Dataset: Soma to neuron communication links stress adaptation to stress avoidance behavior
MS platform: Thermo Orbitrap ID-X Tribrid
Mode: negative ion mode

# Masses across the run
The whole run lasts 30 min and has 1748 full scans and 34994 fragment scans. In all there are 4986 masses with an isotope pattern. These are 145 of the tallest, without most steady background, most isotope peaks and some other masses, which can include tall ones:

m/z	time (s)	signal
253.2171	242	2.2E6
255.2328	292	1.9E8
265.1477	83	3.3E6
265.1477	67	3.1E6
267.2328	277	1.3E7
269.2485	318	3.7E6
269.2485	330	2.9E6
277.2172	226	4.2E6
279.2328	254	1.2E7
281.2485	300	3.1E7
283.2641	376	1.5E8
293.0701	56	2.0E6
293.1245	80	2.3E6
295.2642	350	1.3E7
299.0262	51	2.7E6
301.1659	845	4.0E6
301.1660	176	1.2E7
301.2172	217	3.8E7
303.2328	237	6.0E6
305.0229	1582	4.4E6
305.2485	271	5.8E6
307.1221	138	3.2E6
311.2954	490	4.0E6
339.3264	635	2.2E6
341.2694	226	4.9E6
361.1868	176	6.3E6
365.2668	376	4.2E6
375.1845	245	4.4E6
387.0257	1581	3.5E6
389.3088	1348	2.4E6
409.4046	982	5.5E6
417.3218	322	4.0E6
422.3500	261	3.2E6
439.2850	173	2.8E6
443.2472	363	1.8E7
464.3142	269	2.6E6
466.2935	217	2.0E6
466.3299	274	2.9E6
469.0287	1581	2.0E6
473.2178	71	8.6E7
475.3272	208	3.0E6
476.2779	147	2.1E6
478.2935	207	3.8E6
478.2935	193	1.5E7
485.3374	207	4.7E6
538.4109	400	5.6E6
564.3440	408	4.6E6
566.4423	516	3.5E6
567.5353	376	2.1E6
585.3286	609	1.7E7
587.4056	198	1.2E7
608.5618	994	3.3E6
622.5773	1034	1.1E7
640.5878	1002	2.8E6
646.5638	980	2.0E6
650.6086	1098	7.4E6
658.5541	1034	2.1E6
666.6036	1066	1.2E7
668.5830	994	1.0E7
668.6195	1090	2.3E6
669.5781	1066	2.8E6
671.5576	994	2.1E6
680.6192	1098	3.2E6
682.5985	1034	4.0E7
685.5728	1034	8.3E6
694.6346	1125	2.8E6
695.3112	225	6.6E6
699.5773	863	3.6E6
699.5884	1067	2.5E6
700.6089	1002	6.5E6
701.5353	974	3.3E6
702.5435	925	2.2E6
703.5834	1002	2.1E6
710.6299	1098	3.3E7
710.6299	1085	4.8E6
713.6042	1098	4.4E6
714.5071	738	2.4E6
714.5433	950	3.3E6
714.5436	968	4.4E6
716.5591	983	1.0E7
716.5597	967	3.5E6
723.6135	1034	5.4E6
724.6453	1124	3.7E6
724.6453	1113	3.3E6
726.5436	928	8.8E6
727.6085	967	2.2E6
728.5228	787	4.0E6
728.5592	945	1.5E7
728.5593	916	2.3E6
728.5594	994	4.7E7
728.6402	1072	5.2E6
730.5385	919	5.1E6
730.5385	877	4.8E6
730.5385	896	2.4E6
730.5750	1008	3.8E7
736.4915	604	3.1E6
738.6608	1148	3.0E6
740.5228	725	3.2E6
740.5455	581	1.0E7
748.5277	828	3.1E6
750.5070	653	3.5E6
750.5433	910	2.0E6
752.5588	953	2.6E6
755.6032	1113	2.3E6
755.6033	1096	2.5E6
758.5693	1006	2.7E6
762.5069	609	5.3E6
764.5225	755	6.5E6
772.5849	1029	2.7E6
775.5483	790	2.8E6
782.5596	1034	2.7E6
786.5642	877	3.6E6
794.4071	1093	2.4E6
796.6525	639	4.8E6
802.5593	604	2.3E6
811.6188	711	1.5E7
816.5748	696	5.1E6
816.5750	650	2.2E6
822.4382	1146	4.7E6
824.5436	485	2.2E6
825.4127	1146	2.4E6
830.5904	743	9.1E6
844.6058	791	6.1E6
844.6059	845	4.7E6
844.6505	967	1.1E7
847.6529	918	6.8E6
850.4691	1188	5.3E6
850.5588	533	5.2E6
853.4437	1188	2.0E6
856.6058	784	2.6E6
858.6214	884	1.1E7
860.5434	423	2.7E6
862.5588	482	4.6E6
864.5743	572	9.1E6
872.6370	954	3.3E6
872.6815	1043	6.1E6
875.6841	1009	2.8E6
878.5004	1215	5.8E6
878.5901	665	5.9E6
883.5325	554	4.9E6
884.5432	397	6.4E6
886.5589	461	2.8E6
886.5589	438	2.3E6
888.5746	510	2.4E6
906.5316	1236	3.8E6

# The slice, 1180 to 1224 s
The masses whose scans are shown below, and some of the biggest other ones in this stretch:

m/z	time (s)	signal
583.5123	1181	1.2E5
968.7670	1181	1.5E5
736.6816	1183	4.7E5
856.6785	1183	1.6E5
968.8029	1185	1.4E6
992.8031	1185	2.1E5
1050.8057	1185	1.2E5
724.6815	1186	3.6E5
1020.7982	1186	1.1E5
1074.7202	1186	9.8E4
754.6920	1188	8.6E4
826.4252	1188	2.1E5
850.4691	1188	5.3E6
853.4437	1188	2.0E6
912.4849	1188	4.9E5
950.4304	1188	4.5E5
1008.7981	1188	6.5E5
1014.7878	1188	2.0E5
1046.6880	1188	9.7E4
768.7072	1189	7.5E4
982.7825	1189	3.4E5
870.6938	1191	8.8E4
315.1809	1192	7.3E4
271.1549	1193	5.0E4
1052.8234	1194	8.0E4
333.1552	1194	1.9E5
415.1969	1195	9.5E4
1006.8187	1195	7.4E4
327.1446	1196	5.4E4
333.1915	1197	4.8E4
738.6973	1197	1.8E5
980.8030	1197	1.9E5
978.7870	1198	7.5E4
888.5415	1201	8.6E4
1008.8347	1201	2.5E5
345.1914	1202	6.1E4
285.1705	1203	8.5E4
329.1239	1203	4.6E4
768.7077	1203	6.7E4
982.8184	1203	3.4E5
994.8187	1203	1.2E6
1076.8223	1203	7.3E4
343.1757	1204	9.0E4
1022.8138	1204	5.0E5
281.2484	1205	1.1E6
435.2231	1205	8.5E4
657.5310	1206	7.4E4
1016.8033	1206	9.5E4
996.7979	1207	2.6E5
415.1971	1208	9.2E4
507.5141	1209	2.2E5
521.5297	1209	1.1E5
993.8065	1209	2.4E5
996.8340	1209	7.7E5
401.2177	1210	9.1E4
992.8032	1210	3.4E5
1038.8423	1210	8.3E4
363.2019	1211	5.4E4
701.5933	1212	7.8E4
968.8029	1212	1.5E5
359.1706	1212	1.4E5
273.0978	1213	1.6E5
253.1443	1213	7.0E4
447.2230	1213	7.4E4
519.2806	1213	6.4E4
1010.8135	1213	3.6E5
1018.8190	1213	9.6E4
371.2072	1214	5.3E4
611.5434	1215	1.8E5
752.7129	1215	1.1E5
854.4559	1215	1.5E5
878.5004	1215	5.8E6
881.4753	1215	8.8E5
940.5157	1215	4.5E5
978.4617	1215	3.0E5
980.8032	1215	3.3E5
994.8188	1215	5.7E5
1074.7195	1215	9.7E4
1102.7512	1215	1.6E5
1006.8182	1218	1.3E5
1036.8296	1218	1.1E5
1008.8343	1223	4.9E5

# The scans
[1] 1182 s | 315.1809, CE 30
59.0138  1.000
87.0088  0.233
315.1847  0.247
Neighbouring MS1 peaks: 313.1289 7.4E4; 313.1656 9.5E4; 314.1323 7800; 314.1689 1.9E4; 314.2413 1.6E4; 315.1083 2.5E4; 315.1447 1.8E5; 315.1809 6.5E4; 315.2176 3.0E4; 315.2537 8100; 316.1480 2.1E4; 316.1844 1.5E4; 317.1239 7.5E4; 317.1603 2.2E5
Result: The ion is C16H27O6-.
Assigned peaks:
59.0138 C2H3O2-
87.0088 C3H3O3-
315.1847 precursor

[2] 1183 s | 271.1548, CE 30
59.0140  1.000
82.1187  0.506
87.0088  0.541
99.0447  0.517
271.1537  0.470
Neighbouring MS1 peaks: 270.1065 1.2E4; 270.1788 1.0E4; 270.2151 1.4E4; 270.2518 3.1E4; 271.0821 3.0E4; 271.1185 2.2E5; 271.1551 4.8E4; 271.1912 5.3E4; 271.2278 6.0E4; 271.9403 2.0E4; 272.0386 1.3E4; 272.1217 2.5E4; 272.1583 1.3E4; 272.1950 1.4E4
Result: The ion is C14H23O5-.
Assigned peaks:
59.0140 C2H3O2-
87.0088 C3H3O3-
99.0447 C5H7O2-
271.1537 precursor

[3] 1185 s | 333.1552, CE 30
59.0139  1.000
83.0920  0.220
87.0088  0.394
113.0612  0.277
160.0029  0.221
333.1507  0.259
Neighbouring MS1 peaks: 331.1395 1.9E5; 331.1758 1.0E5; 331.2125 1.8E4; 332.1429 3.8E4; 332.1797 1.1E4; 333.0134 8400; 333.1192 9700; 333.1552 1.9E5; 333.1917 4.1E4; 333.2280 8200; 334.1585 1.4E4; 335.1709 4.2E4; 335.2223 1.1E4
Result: Tentative composition C15H25O8-.
Assigned peaks:
59.0139 C2H3O2-
87.0088 C3H3O3-
113.0612 C6H9O2-

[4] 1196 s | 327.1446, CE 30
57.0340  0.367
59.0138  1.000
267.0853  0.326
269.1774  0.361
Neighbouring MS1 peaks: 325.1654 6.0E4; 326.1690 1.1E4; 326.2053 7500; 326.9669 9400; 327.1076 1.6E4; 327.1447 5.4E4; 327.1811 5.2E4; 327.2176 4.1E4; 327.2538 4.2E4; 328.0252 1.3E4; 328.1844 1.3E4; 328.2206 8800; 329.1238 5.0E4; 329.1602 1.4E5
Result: The ion is C16H23O7-.
Assigned peaks:
57.0340 C3H5O-
59.0138 C2H3O2-

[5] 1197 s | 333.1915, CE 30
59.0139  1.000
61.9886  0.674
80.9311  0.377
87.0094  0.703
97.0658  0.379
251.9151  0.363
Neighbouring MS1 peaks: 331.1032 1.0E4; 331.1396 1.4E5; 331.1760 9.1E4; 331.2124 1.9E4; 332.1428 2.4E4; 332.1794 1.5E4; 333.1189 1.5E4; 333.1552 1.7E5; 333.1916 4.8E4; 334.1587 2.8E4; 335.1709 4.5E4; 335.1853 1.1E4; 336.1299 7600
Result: The ion is C16H29O7-. Another ion of the same compound would help confirm this.
Assigned peaks:
59.0139 C2H3O2-
87.0094 C3H3O3-
97.0658 C6H9O-

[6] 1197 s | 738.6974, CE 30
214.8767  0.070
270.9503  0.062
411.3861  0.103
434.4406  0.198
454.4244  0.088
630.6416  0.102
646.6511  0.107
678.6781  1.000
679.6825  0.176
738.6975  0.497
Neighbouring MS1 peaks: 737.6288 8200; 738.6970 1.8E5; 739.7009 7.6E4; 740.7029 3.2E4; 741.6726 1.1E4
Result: Likely formula C44H89NO3 ([M+CH3COO]-, ion C46H92NO5-). Likely class: Sphingolipids.
Assigned peaks:
646.6511 C43H84NO2-
678.6781 C44H88NO3-
738.6975 precursor

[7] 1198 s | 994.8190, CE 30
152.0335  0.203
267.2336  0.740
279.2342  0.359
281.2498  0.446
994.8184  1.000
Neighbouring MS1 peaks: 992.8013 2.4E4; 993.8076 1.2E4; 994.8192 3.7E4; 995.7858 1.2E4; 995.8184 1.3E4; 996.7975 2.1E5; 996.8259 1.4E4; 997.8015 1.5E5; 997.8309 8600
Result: The ion is C59H113NO8P-. This scan alone may not settle the call.

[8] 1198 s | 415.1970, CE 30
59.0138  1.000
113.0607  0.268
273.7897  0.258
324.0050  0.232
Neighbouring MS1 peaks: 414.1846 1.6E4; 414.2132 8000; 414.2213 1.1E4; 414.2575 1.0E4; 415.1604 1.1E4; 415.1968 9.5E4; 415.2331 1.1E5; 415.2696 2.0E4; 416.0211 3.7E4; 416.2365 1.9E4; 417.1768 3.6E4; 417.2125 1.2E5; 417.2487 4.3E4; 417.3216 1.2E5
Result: Tentative composition C20H31O9-. The spectrum may be mixed.
Assigned peaks:
59.0138 C2H3O2-
113.0607 C6H9O2-

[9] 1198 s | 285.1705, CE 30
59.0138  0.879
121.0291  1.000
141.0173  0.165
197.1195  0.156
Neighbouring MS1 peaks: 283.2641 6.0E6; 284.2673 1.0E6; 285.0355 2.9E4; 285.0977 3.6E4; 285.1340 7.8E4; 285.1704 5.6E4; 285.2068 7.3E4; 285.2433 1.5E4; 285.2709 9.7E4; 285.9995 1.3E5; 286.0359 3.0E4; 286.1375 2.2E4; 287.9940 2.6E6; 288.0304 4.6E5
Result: Tentative composition C15H25O5-. The spectrum may be mixed.
Assigned peaks:
59.0138 C2H3O2-
121.0291 C7H5O2-

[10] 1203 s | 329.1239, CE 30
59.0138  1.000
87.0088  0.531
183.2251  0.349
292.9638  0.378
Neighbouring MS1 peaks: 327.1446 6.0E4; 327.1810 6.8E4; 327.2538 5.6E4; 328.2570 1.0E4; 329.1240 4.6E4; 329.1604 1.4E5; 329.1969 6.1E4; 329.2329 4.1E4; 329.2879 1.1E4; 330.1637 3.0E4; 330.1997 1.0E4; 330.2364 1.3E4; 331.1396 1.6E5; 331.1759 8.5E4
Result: The ion is C15H21O8-.
Assigned peaks:
59.0138 C2H3O2-
87.0088 C3H3O3-

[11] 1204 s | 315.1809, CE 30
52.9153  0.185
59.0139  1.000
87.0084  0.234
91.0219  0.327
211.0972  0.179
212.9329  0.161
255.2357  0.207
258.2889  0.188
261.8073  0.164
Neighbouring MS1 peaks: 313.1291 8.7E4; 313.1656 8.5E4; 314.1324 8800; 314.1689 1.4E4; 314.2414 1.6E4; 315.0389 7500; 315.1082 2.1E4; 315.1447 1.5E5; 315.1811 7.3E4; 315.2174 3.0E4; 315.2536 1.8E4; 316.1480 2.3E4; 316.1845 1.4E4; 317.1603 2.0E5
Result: The ion is C16H27O6-. This scan alone may not settle the call. The spectrum may be mixed.
Assigned peaks:
59.0139 C2H3O2-
87.0084 C3H3O3-
211.0972 C11H15O4-

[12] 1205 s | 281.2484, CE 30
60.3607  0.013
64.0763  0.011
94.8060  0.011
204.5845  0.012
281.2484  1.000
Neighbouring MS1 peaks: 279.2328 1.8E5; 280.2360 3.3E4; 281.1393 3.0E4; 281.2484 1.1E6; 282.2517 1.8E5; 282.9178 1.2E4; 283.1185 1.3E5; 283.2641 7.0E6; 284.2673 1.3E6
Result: The ion is C18H33O2-. Possibly formed in the source.

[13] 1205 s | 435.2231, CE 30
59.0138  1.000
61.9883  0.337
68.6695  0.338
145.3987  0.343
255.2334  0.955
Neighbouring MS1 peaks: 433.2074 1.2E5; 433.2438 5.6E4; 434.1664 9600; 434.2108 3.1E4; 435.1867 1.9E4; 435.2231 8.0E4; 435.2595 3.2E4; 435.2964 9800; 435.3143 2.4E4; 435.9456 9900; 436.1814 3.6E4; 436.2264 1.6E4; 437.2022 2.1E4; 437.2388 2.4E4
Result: Tentative composition C20H35O10-. Another ion of the same compound would help confirm this. The spectrum may be mixed.
Assigned peaks:
59.0138 C2H3O2-
255.2334 C16H31O2-

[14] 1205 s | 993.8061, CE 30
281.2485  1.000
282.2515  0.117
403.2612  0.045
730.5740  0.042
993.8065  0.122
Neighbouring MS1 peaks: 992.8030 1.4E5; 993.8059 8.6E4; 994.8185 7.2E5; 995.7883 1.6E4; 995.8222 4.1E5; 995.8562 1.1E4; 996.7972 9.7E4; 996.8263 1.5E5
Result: Tentatively CCCCCCCCC=CCCCCCCCCCCC=COCC(COP(=O)(O)OCCNC(=O)CCCCCCCCCCCCC)OC(=O)CCCCC=CCCCCCCCCCCC or a related isomer (C59H112NO8P, [M-H]-). The selected precursor is its M+1 isotope peak.

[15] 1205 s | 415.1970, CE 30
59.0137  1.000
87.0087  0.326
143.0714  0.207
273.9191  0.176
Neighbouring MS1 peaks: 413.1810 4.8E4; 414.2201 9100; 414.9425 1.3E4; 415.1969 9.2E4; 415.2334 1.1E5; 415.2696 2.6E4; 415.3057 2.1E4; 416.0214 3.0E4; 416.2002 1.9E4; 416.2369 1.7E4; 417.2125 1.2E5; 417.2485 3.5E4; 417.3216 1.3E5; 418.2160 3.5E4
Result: Tentative composition C20H31O9-. The spectrum may be mixed.
Assigned peaks:
59.0137 C2H3O2-
87.0087 C3H3O3-
143.0714 C7H11O3-

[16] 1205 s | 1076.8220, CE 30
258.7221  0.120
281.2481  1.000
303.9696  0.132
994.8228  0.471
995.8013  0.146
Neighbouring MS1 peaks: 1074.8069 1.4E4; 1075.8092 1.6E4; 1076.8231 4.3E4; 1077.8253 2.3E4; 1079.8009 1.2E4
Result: Tentative composition C61H116NNaO10P-.
Assigned peaks:
281.2481 C18H33O2-
994.8228 C59H113NO8P-
995.8013 C57H113NaO9P-

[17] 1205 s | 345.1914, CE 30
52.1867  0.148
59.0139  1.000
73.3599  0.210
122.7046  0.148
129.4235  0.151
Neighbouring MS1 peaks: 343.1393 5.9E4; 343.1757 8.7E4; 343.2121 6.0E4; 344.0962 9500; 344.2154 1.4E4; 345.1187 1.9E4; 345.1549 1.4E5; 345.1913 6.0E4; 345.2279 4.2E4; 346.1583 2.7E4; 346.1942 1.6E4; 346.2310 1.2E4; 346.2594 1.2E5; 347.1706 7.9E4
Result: The ion is C17H29O7-. This scan alone may not settle the call. The spectrum may be mixed.
Assigned peaks:
59.0139 C2H3O2-

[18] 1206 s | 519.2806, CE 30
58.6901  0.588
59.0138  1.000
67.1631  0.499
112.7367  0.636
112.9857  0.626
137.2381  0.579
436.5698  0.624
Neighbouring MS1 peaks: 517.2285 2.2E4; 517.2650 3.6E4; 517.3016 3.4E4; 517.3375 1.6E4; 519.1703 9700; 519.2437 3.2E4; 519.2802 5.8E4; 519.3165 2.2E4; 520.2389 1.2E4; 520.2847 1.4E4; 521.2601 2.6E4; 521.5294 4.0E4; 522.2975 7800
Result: Tentative composition C25H43O11-. Another ion of the same compound would help confirm this. Some main peaks are unassigned, so the spectrum may be mixed. The spectrum may be mixed.

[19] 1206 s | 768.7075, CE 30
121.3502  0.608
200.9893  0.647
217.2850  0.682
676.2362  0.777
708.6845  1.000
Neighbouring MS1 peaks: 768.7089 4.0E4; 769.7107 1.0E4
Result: The ion is C47H94NO6-. Some main peaks are unassigned, so the spectrum may be mixed.

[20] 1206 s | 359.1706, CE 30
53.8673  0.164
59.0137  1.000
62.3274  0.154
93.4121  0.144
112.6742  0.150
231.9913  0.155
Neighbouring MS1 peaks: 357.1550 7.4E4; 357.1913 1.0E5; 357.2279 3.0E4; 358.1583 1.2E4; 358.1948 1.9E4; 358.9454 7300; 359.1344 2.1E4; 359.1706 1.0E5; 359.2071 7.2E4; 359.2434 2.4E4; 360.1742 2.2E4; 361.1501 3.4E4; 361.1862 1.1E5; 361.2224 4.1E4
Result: The ion is C17H27O8-. This scan alone may not settle the call. The spectrum may be mixed.
Assigned peaks:
59.0137 C2H3O2-

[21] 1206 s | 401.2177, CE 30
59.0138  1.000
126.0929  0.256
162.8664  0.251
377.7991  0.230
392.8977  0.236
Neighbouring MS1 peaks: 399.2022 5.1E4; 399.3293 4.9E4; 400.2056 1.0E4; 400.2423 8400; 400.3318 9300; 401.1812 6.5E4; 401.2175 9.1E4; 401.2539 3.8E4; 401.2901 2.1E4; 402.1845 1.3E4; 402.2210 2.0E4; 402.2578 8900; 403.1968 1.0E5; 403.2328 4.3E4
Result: Tentative composition C20H33O8-. The spectrum may be mixed.
Assigned peaks:
59.0138 C2H3O2-

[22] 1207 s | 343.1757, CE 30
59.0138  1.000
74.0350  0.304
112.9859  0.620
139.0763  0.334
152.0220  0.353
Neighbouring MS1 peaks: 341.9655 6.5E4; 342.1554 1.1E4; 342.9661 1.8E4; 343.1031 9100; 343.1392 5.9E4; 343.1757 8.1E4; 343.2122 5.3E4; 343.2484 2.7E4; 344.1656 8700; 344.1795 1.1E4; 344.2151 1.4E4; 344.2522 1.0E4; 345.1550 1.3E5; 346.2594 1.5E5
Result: Tentative composition C17H27O7-. The spectrum may be mixed.
Assigned peaks:
59.0138 C2H3O2-
139.0763 C8H11O2-

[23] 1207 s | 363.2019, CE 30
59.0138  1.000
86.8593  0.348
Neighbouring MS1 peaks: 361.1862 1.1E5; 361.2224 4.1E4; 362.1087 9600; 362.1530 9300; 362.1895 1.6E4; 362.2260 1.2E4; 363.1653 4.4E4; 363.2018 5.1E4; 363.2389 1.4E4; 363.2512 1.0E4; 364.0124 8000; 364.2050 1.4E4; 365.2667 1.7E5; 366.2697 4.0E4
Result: The ion is C17H31O8-. This scan alone may not settle the call. The spectrum may be mixed.
Assigned peaks:
59.0138 C2H3O2-

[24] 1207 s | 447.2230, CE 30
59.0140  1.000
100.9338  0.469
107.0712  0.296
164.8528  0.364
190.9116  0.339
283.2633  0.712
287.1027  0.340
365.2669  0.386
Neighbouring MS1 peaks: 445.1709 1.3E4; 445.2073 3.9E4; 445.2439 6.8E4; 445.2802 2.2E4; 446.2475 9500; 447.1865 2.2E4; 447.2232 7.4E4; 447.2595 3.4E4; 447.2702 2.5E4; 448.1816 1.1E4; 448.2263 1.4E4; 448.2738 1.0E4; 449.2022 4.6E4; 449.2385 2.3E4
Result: Tentative composition C21H35O10-. The spectrum may be mixed.
Assigned peaks:
59.0140 C2H3O2-
107.0712 C4H11O3-

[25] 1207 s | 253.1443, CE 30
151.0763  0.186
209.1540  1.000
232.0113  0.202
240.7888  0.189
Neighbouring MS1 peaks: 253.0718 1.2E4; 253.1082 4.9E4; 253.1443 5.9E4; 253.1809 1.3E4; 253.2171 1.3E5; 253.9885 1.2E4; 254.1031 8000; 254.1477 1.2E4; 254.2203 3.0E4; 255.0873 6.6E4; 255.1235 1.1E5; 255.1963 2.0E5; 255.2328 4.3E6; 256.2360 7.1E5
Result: Likely formula C14H22O4 ([M-H]-, ion C14H21O4-). The spectrum may be mixed.
Assigned peaks:
151.0763 C9H11O2-
209.1540 C13H21O2-
Candidates for C14H22O4 [M-H]-, with the chance of each:
C=C1C(=O)OC(CCCCCCCC)C1C(=O)O, p=0.26
4-methyl-2-octyl-5-oxo-2H-furan-3-carboxylic acid, CCCCCCCCC1OC(=O)C(C)=C1C(=O)O, p=0.03
other, p=0.71

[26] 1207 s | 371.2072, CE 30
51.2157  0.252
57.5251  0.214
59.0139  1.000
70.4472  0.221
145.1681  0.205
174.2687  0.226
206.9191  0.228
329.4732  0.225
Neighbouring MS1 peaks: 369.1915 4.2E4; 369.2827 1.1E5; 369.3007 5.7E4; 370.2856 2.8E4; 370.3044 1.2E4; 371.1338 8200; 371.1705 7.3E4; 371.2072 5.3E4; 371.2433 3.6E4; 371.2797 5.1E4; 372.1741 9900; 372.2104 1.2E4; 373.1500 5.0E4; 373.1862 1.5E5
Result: Tentative composition C19H31O7-. Some main peaks are unassigned, so the spectrum may be mixed. The spectrum may be mixed.

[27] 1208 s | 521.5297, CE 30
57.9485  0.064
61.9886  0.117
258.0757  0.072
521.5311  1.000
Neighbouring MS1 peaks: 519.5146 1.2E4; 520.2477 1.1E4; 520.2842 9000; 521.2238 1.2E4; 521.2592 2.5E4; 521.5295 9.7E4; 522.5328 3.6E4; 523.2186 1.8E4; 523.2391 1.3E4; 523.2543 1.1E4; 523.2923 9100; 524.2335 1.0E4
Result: Tentative composition C35H69O2-.

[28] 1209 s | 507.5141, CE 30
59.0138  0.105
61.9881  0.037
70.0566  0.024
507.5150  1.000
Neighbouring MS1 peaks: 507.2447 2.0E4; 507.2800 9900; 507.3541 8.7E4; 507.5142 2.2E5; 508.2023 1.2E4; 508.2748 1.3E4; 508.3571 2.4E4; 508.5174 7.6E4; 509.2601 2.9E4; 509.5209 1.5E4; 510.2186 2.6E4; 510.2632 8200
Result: The ion is C34H67O2-.
Assigned peaks:
59.0138 C2H3O2-
507.5150 precursor

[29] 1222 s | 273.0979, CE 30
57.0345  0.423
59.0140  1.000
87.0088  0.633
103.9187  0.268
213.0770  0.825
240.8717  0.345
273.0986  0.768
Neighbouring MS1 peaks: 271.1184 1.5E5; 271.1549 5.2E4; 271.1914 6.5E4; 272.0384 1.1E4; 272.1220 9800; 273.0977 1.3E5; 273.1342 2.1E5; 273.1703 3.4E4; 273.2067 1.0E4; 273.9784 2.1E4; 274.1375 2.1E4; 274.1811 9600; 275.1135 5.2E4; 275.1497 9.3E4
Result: The ion is C12H17O7-.
Assigned peaks:
57.0345 C3H5O-
59.0140 C2H3O2-
87.0088 C3H3O3-
213.0770 C10H13O5-
273.0986 precursor

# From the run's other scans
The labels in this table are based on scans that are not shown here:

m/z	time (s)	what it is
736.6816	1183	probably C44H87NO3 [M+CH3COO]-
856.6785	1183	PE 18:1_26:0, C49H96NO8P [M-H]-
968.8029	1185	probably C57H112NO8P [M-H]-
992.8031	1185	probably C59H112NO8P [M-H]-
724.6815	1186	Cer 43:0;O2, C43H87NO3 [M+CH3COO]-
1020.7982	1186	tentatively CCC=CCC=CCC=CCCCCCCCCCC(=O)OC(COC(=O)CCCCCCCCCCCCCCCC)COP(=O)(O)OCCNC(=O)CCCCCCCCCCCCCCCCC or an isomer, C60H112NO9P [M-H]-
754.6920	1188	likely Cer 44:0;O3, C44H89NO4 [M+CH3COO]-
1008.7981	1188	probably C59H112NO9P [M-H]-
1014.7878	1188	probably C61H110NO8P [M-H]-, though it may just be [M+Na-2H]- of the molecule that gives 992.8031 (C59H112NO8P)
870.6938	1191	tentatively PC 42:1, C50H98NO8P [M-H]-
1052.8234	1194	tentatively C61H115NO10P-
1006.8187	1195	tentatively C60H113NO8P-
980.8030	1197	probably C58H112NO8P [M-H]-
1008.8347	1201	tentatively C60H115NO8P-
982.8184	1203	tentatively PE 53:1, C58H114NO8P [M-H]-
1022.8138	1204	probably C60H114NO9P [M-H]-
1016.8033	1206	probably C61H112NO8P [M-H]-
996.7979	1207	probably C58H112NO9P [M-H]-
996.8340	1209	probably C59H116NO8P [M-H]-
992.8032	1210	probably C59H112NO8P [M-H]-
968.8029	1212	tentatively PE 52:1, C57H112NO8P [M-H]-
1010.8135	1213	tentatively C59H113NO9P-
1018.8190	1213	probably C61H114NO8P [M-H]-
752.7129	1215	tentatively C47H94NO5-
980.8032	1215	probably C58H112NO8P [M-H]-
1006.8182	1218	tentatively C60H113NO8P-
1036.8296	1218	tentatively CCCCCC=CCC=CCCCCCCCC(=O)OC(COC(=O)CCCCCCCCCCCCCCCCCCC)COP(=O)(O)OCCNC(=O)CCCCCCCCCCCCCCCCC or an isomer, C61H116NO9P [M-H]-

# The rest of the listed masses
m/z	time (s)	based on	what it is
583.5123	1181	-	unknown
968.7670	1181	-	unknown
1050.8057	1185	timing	probably [M-H+CH3COONa]- of the molecule that gives 968.8029 (C57H112NO8P)
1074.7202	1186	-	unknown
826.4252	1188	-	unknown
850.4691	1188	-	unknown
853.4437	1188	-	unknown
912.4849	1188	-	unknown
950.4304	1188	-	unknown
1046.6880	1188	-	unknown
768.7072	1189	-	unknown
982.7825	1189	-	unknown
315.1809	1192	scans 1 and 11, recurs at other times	C16H27O6- (perhaps background, or a peak's tail)
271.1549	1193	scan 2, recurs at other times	C14H23O5- (perhaps background, or a peak's tail)
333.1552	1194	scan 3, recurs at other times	tentatively C15H25O8- (perhaps background, or a peak's tail)
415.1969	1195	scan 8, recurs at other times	tentatively C20H31O9- (the spectrum may be mixed) (perhaps background, or a peak's tail)
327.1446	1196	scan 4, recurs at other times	C16H23O7- (perhaps background, or a peak's tail)
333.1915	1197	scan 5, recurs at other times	probably C16H29O7- (perhaps background, or a peak's tail)
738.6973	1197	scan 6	probably C44H89NO3 [M+CH3COO]-
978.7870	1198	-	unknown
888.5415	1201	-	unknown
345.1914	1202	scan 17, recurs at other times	probably C17H29O7- (the spectrum may be mixed) (perhaps background, or a peak's tail)
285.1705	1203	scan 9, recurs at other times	tentatively C15H25O5- (the spectrum may be mixed) (perhaps background, or a peak's tail)
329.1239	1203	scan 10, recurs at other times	C15H21O8- (perhaps background, or a peak's tail)
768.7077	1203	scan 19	probably C47H94NO6- (the spectrum may be mixed)
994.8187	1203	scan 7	probably C59H113NO8P-
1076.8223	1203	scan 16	tentatively C61H116NNaO10P-
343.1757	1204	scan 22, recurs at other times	tentatively C17H27O7- (the spectrum may be mixed) (perhaps background, or a peak's tail)
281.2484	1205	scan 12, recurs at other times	probably C18H33O2- (perhaps background, or a peak's tail)
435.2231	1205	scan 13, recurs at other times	tentatively C20H35O10- (the spectrum may be mixed) (perhaps background, or a peak's tail)
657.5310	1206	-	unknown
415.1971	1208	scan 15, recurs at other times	tentatively C20H31O9- (the spectrum may be mixed) (perhaps background, or a peak's tail)
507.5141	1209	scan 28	C34H67O2-
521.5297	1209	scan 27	tentatively C35H69O2-
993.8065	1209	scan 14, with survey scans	probably an isotope peak of 992.8032
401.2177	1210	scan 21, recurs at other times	tentatively C20H33O8- (the spectrum may be mixed) (perhaps background, or a peak's tail)
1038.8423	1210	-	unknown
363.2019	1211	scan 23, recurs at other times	probably C17H31O8- (the spectrum may be mixed) (perhaps background, or a peak's tail)
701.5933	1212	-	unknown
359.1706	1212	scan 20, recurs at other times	probably C17H27O8- (the spectrum may be mixed) (perhaps background, or a peak's tail)
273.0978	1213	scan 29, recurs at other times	C12H17O7- (perhaps background, or a peak's tail)
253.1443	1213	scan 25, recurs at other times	probably C14H22O4 [M-H]- (the spectrum may be mixed) (perhaps background, or a peak's tail)
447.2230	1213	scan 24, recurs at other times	tentatively C21H35O10- (the spectrum may be mixed) (perhaps background, or a peak's tail)
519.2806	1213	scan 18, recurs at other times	tentatively C25H43O11- (the spectrum may be mixed) (perhaps background, or a peak's tail)
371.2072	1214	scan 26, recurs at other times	tentatively C19H31O7- (the spectrum may be mixed) (perhaps background, or a peak's tail)
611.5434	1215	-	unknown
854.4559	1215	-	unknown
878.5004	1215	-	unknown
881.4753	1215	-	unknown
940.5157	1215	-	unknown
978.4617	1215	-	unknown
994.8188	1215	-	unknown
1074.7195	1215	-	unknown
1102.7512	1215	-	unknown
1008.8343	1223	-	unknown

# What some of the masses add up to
- At 1185 s, 2 masses probably come from one molecule, C57H112NO8P: 968.8029 [M-H]- and 1050.8057 [M-H+CH3COONa]-.